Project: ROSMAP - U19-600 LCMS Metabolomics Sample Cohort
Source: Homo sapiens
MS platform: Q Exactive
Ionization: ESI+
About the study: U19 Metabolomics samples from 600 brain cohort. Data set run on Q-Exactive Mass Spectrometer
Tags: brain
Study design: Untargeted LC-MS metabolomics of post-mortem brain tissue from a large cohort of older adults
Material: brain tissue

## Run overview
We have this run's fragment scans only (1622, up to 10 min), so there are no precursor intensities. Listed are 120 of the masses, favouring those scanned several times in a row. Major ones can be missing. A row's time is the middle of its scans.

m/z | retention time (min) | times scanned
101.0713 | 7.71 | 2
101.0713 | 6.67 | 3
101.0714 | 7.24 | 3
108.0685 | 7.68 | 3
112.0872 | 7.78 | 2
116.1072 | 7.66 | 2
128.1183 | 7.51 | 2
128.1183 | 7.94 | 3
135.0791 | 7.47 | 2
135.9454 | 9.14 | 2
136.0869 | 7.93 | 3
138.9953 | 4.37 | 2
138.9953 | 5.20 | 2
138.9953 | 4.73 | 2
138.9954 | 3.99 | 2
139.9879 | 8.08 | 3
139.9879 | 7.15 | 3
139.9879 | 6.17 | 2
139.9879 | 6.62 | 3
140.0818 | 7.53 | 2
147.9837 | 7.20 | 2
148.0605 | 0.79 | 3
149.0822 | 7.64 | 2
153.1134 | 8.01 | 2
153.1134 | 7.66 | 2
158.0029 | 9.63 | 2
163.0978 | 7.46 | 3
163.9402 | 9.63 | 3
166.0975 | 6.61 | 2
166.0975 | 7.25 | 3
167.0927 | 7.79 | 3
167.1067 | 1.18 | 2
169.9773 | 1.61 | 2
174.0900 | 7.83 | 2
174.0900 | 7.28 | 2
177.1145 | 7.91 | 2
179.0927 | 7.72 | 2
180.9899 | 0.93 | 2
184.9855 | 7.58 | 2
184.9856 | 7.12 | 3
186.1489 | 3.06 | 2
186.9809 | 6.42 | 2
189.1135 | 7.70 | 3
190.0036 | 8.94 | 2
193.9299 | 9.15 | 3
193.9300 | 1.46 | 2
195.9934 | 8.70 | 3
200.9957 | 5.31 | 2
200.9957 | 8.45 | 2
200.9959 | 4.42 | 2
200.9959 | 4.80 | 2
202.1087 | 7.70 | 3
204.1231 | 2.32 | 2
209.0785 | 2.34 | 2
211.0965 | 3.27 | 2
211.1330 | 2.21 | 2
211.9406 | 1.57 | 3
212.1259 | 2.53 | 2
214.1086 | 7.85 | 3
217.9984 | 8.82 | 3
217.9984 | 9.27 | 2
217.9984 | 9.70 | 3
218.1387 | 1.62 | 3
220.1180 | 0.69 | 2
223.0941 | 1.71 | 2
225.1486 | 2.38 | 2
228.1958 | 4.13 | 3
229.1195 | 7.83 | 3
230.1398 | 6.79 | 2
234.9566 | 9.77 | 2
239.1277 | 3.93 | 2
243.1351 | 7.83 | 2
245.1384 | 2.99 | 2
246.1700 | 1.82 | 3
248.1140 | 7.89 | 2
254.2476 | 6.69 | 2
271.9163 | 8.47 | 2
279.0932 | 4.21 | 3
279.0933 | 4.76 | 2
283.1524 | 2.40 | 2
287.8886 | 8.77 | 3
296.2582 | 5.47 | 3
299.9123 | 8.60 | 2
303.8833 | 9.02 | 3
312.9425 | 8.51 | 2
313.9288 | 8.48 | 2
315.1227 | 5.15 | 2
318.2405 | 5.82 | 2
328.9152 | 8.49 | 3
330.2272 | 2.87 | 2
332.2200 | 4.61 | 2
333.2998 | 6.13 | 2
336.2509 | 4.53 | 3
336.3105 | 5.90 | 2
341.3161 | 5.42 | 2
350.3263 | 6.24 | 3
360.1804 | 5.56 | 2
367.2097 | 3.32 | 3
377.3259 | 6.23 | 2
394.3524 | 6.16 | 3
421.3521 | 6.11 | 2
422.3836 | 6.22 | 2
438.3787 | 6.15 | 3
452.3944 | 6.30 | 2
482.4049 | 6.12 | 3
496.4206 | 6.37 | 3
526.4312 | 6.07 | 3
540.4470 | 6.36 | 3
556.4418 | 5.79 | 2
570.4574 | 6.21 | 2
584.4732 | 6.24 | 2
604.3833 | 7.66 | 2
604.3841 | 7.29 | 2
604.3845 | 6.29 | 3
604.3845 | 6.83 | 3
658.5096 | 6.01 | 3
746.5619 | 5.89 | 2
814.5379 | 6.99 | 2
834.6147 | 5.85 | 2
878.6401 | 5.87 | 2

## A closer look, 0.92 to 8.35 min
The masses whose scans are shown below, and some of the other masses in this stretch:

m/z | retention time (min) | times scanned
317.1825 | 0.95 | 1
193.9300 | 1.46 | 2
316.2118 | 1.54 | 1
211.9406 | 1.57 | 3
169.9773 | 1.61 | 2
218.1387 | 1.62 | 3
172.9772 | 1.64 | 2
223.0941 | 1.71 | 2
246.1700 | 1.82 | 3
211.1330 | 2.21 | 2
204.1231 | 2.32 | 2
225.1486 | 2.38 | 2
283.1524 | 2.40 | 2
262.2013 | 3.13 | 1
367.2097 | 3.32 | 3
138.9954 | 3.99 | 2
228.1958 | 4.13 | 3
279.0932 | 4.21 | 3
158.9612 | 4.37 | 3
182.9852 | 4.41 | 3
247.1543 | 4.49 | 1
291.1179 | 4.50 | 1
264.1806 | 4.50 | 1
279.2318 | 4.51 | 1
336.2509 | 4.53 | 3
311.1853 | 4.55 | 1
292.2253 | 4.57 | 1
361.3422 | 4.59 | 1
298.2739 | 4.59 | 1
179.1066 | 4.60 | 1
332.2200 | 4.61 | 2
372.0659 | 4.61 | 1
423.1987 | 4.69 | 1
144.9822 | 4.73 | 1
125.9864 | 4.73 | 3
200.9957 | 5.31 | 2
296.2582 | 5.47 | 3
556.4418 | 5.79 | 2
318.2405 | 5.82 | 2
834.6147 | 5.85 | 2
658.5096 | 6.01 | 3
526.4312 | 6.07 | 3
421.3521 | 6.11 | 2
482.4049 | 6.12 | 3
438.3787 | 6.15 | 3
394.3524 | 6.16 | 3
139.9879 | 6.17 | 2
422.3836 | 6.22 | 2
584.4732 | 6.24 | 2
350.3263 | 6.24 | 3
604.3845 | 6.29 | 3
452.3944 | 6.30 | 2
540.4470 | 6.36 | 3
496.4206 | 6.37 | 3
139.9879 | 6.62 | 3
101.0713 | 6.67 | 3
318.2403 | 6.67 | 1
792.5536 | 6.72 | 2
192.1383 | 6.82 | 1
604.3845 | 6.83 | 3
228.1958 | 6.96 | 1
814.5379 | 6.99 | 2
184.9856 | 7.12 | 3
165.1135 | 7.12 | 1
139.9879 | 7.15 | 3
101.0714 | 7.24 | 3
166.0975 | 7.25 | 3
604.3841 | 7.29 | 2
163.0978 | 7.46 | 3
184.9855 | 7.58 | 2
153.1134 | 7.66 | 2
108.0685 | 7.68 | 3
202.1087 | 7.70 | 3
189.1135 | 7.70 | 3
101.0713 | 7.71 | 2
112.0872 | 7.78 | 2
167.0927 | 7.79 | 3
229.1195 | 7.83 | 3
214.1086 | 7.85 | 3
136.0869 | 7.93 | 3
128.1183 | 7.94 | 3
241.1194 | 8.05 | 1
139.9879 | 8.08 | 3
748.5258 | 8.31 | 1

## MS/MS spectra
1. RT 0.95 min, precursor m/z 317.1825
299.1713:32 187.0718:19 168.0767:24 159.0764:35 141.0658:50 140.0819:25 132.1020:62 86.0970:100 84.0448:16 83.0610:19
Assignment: [M+H]+ of C13H24N4O5; a weak lead is Gln-Gly-Leu, CC(C)CC(NC(=O)CNC(=O)C(N)CCC(N)=O)C(=O)O or something close to it.
Structure candidates for C13H24N4O5 [M+H]+, most likely first:
  Gln-Gly-Leu, CC(C)CC(NC(=O)CNC(=O)C(N)CCC(N)=O)C(=O)O (23%)
  other (77%)
Annotated peaks:
  83.0610 = C4H7N2+
  84.0448 = C4H6NO+
  86.0970 = C5H12N+
  132.1020 = C6H14NO2+
  140.0819 = C6H10N3O+
  141.0658 = C6H9N2O2+
  159.0764 = C6H11N2O3+
  168.0767 = C7H10N3O2+
  187.0718 = C7H11N2O4+
  299.1713 = C13H23N4O4+ (H2O lost)

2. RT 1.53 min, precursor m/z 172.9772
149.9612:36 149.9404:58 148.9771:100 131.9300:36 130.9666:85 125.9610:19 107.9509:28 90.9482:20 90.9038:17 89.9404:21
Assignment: Likely inorganic or metal-containing ion.

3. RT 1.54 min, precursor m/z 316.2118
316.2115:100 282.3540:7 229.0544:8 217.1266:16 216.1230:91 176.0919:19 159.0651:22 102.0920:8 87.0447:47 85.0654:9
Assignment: Likely formula C16H29NO5 ([M+H]+, ion C16H30NO5+). A better scan would help confirm this.
Structure candidates for C16H29NO5 [M+H]+, most likely first:
  COC(=O)CCC(=O)OCCN1C(C)(C)CC(O)CC1(C)C (44%)
  C=C(CC(=O)OC)OOCCN1C(C)(C)CC(O)CC1(C)C (5%)
  COC(=O)CCC(=O)OCCN1C(C)(C)CCC(O)C1(C)C (3%)
  other (48%)
Annotated peaks:
  85.0654 = C5H9O+
  87.0447 = C4H7O2+
  102.0920 = C5H12NO+
  159.0651 = C7H11O4+
  176.0919 = C7H14NO4+
  216.1230 = C10H18NO4+
  316.2115 = C16H30NO5+ precursor

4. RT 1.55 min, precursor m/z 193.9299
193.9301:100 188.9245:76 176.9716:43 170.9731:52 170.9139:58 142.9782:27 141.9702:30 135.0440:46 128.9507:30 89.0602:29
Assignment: Likely inorganic or metal-containing ion.

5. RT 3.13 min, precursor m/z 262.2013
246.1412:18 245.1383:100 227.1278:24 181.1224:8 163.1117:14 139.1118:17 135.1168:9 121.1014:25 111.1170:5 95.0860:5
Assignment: Likely formula C13H24O4 ([M+NH4]+, ion C13H28NO4+). Some main peaks are unassigned, so the spectrum may be mixed.

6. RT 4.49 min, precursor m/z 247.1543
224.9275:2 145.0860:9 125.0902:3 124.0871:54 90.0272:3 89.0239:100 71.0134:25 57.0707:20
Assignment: [M+H]+ of C12H22O5; best candidate, uncertain: dibutyl (s)-malate, CCCCOC(=O)CC(O)C(=O)OCCCC.
Structure candidates for C12H22O5 [M+H]+, most likely first:
  dibutyl (s)-malate, CCCCOC(=O)CC(O)C(=O)OCCCC (67%)
  other (33%)
Annotated peaks:
  57.0707 = C4H9+
  71.0134 = C3H3O2+
  89.0239 = C3H5O3+
  145.0860 = C7H13O3+

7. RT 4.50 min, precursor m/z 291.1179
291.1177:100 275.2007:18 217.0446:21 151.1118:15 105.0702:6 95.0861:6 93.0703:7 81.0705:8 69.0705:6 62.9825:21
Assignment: Elutes with scan 6, and together they fit one molecule, C12H22O5, as [M+H]+ there and [M+2Na-H]+ here. Without that clue: Small ions: 151.1118 C10H15O+, 105.0702 C8H9+, 95.0861 C7H11+, 93.0703 C7H9+, 81.0705 C6H9+, 69.0705 C5H9+. Formula: undetermined. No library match.

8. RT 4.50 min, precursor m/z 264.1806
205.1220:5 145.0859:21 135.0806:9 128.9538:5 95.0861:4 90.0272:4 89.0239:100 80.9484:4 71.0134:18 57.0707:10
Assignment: Elutes with scan 6, and together they fit one molecule, C12H22O5, as [M+H]+ there and [M+NH4]+ here. Likely dibutyl (s)-malate, CCCCOC(=O)CC(O)C(=O)OCCCC (C12H22O5, [M+NH4]+).
Structure candidates for C12H22O5 [M+NH4]+, most likely first:
  dibutyl (s)-malate, CCCCOC(=O)CC(O)C(=O)OCCCC (71%)
  other (29%)
Annotated peaks:
  57.0707 = C4H9+ (piece *CCCC)
  71.0134 = C3H3O2+
  89.0239 = C3H5O3+
  95.0861 = C7H11+
  135.0806 = C9H11O+
  145.0859 = C7H13O3+

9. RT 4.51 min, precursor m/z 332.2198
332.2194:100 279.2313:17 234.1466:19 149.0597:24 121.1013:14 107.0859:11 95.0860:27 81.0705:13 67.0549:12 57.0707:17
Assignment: Tentative composition C18H31NNaO3+. A better scan would help confirm this.
Annotated peaks:
  57.0707 = C4H9+
  67.0549 = C5H7+
  81.0705 = C6H9+
  95.0860 = C7H11+
  107.0859 = C8H11+
  121.1013 = C9H13+
  149.0597 = C9H9O2+
  234.1466 = C12H21NNaO2+ (C6H10O lost)
  332.2194 = C18H31NNaO3+ precursor

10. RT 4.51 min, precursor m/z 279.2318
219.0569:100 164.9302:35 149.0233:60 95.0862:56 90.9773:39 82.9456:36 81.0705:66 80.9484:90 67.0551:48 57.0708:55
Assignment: Composition C18H31O2+; not identified further.
Annotated peaks:
  57.0708 = C4H9+
  67.0551 = C5H7+
  81.0705 = C6H9+
  95.0862 = C7H11+

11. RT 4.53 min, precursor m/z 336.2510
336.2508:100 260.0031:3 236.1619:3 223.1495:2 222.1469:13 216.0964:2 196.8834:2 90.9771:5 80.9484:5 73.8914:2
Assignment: Tentative composition C18H35NNaO3+. A better scan would help confirm this.

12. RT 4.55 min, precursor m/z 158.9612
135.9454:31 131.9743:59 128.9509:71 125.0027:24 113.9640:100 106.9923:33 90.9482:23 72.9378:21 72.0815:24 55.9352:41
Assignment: Likely inorganic or metal-containing ion.

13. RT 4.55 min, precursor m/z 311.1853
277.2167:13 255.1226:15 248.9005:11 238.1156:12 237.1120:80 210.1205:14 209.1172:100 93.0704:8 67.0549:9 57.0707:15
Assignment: Likely formula C17H26O5 ([M+H]+, ion C17H27O5+).
Annotated peaks:
  57.0707 = C4H9+
  67.0549 = C5H7+
  93.0704 = C7H9+
  209.1172 = C12H17O3+
  237.1120 = C13H17O4+ (C4H10O lost)
  255.1226 = C13H19O5+ (C4H8 lost)

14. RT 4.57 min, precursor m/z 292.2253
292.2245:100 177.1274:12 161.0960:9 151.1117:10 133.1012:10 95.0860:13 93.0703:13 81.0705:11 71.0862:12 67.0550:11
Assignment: Small ions: 133.1012 C10H13+, 95.0860 C7H11+, 81.0705 C6H9+, 71.0862 C5H11+. Formula: undetermined. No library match.

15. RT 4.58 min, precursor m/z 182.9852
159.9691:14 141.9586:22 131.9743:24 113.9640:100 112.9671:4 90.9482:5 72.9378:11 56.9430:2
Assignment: Likely inorganic or metal-containing ion.

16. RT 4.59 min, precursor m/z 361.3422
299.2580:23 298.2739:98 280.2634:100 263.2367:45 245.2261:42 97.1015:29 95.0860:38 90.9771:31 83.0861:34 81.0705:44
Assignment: Small ions: 97.1015 C7H13+, 95.0860 C7H11+, 83.0861 C6H11+, 81.0705 C6H9+. Formula: undetermined. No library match.

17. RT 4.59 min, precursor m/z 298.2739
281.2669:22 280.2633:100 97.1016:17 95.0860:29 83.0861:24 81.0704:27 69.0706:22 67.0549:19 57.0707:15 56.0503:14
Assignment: Composition C18H36NO2+; not identified further.
Annotated peaks:
  56.0503 = C3H6N+
  57.0707 = C4H9+
  67.0549 = C5H7+
  69.0706 = C5H9+
  81.0704 = C6H9+
  83.0861 = C6H11+
  95.0860 = C7H11+
  97.1016 = C7H13+

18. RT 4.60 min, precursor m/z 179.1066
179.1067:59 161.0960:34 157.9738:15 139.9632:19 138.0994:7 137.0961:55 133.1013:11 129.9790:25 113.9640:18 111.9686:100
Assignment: Likely formula C11H14O2 ([M+H]+, ion C11H15O2+). Some main peaks are unassigned, so the spectrum may be mixed.

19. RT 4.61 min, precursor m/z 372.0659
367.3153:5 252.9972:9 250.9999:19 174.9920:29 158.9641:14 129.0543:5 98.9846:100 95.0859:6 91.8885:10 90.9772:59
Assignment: Likely inorganic or metal-containing ion. A better scan would help confirm this.

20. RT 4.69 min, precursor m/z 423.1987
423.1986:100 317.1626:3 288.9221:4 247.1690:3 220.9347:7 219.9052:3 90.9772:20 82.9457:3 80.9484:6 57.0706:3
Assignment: Composition C20H32NaO8+; not identified further. This ion alone may not settle the call.

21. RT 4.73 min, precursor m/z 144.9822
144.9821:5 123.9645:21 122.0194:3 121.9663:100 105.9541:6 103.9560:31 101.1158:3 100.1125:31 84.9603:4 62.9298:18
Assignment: Likely inorganic or metal-containing ion.

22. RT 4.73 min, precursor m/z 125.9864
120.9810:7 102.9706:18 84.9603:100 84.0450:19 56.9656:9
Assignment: Likely calcium adduct ion: CaC3H4NO2+.

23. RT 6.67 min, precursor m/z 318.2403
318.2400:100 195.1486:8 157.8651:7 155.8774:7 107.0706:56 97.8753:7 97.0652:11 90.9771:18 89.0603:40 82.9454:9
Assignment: Composition C18H33NNaO2+; not identified further. This ion alone may not settle the call.
Annotated peaks:
  97.0652 = C6H9O+
  318.2400 = C18H33NNaO2+ precursor

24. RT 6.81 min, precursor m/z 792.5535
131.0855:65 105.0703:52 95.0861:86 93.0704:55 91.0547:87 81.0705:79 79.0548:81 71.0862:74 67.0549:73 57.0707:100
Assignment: Composition C45H79NO8P+; not identified further.
Annotated peaks:
  57.0707 = C4H9+
  67.0549 = C5H7+
  71.0862 = C5H11+
  79.0548 = C6H7+
  81.0705 = C6H9+
  91.0547 = C7H7+
  93.0704 = C7H9+
  95.0861 = C7H11+
  105.0703 = C8H9+
  131.0855 = C10H11+

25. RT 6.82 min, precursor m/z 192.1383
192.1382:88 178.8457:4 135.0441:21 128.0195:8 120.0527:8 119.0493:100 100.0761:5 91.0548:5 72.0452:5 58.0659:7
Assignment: Composition C12H18NO+; not identified further.
Annotated peaks:
  58.0659 = C3H8N+
  72.0452 = C3H6NO+
  91.0548 = C7H7+
  100.0761 = C5H10NO+ (C7H8 lost)
  119.0493 = C8H7O+ (C4H11N lost)
  192.1382 = C12H18NO+ precursor

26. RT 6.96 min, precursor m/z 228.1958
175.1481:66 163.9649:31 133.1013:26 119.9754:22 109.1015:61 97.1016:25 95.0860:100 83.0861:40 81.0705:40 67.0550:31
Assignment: Composition C13H26NO2+; not identified further. Likely class: Fatty Acyls.
Annotated peaks:
  67.0550 = C5H7+
  81.0705 = C6H9+
  83.0861 = C6H11+
  95.0860 = C7H11+
  97.1016 = C7H13+
  109.1015 = C8H13+
  133.1013 = C10H13+
  175.1481 = C13H19+ (2 H2O + NH3 lost)

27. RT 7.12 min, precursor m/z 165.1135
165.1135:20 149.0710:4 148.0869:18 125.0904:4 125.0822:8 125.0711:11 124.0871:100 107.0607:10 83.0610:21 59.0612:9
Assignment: Composition C8H13N4+; not identified further.
Annotated peaks:
  59.0612 = C2H7N2+
  83.0610 = C4H7N2+ (C4H6N2 lost)
  107.0607 = C6H7N2+ (C2H6N2 lost)
  124.0871 = C6H10N3+ (C2H3N lost)
  125.0822 = C5H9N4+ (C3H4 lost)
  148.0869 = C8H10N3+ (NH3 lost)
  165.1135 = C8H13N4+ precursor

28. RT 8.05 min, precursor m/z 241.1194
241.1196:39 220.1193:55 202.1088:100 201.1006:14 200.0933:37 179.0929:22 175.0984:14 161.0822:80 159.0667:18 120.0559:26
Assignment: Small ions: 161.0822 C8H9N4+, 159.0667 C8H7N4+, 120.0559 C6H6N3+. Formula: undetermined. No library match.

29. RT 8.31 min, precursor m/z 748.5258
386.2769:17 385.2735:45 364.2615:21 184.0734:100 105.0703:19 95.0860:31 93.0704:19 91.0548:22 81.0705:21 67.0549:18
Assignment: Tentative composition C43H75NO7P+. Likely class: Glycerophospholipids.
Annotated peaks:
  67.0549 = C5H7+
  81.0705 = C6H9+
  91.0548 = C7H7+
  93.0704 = C7H9+
  95.0860 = C7H11+
  105.0703 = C8H9+
  184.0734 = C5H15NO4P+
  364.2615 = C18H39NO4P+
  385.2735 = C18H42O6P+

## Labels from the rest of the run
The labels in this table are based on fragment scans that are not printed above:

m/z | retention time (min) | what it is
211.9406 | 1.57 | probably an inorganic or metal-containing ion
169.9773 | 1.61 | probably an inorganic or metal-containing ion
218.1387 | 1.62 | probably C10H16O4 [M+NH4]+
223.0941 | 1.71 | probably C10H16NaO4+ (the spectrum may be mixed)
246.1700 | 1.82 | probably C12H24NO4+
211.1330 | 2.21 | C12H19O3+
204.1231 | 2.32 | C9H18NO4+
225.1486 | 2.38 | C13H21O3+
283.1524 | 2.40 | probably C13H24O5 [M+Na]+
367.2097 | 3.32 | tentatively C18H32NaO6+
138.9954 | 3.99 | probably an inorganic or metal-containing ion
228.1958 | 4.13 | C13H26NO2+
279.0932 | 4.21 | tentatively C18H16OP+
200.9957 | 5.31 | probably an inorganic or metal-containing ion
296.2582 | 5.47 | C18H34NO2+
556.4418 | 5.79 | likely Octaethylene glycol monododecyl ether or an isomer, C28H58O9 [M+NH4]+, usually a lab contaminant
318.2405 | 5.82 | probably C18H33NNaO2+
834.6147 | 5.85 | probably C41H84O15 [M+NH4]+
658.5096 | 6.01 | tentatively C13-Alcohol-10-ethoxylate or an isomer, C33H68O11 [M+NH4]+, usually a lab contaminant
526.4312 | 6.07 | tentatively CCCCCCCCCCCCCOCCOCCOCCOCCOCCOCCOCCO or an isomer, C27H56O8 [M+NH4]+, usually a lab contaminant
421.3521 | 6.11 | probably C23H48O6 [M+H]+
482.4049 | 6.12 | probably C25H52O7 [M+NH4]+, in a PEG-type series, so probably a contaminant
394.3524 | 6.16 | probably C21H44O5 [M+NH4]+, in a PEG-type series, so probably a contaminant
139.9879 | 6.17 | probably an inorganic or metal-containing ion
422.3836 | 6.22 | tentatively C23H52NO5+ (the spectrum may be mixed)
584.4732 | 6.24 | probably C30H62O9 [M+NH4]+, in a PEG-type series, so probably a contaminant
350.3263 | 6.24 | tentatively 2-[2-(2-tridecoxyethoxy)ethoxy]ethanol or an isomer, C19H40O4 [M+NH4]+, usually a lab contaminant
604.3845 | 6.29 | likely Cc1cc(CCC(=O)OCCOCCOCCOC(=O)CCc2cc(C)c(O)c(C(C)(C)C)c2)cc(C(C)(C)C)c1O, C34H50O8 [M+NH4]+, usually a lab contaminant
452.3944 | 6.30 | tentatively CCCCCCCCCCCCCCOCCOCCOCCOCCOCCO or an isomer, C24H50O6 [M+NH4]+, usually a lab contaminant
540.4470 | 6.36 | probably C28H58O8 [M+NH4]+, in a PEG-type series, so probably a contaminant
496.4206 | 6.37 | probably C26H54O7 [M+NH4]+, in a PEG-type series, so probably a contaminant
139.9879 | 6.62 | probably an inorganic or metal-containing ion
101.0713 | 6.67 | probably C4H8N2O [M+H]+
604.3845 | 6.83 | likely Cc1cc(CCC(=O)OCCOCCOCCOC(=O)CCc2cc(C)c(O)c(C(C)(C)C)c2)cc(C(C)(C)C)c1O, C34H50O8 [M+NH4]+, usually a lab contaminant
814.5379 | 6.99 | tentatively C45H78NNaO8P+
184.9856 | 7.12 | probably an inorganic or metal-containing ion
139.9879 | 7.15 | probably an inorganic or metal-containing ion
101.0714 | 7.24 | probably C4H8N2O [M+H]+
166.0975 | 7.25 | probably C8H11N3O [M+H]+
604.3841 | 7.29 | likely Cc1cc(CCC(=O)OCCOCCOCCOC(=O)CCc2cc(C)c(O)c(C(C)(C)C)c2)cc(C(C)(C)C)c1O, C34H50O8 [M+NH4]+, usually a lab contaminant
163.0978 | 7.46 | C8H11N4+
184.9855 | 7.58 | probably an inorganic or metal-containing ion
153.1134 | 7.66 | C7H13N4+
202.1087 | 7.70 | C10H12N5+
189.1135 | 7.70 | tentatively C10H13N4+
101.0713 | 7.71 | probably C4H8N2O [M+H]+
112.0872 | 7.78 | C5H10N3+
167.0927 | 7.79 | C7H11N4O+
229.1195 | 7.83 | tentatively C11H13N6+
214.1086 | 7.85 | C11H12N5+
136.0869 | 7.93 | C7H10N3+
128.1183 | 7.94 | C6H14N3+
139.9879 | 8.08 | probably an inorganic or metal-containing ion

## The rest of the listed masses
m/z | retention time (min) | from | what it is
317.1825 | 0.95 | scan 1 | tentatively Gln-Gly-Leu or an isomer, C13H24N4O5 [M+H]+
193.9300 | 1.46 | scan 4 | probably an inorganic or metal-containing ion
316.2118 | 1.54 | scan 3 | probably C16H29NO5 [M+H]+
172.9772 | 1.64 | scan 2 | probably an inorganic or metal-containing ion
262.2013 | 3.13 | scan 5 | probably C13H24O4 [M+NH4]+ (the spectrum may be mixed)
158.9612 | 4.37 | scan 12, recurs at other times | probably an inorganic or metal-containing ion (perhaps background, or a peak's tail)
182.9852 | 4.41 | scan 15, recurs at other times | probably an inorganic or metal-containing ion (perhaps background, or a peak's tail)
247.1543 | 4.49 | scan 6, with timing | probably [M+H]+ of the molecule that gives 264.1806 (likely dibutyl (s)-malate), usually a lab contaminant
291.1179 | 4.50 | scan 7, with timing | probably [M+2Na-H]+ of the molecule that gives 264.1806 (likely dibutyl (s)-malate), usually a lab contaminant
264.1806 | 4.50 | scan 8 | likely dibutyl (s)-malate, C12H22O5 [M+NH4]+, usually a lab contaminant
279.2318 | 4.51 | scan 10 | C18H31O2+
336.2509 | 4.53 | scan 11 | tentatively C18H35NNaO3+
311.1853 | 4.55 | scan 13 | probably C17H26O5 [M+H]+
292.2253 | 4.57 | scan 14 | no label
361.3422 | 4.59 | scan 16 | no label
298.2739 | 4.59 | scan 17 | C18H36NO2+
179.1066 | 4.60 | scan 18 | probably C11H14O2 [M+H]+ (the spectrum may be mixed)
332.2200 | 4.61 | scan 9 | tentatively C18H31NNaO3+
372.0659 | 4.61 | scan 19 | probably an inorganic or metal-containing ion
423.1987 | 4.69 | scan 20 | probably C20H32NaO8+
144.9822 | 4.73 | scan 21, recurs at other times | probably an inorganic or metal-containing ion (perhaps background, or a peak's tail)
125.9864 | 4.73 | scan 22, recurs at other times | probably a calcium adduct ion (perhaps background, or a peak's tail)
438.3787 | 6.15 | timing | probably [M+NH4]+ of the molecule that gives 421.3521 (C23H48O6)
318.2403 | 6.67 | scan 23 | probably C18H33NNaO2+
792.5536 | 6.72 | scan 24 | C45H79NO8P+
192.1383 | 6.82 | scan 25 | C12H18NO+
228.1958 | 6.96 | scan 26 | C13H26NO2+
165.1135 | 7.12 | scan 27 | C8H13N4+
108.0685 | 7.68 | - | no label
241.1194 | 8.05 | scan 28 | no label
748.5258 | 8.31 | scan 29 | tentatively C43H75NO7P+

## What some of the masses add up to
- At 4.50 min, 3 masses probably come from one molecule, likely dibutyl (s)-malate (C12H22O5), usually a lab contaminant: 264.1806 [M+NH4]+, 247.1543 [M+H]+ and 291.1179 [M+2Na-H]+.
- At 6.11 min, 2 masses probably come from one molecule, C23H48O6: 421.3521 [M+H]+ and 438.3787 [M+NH4]+.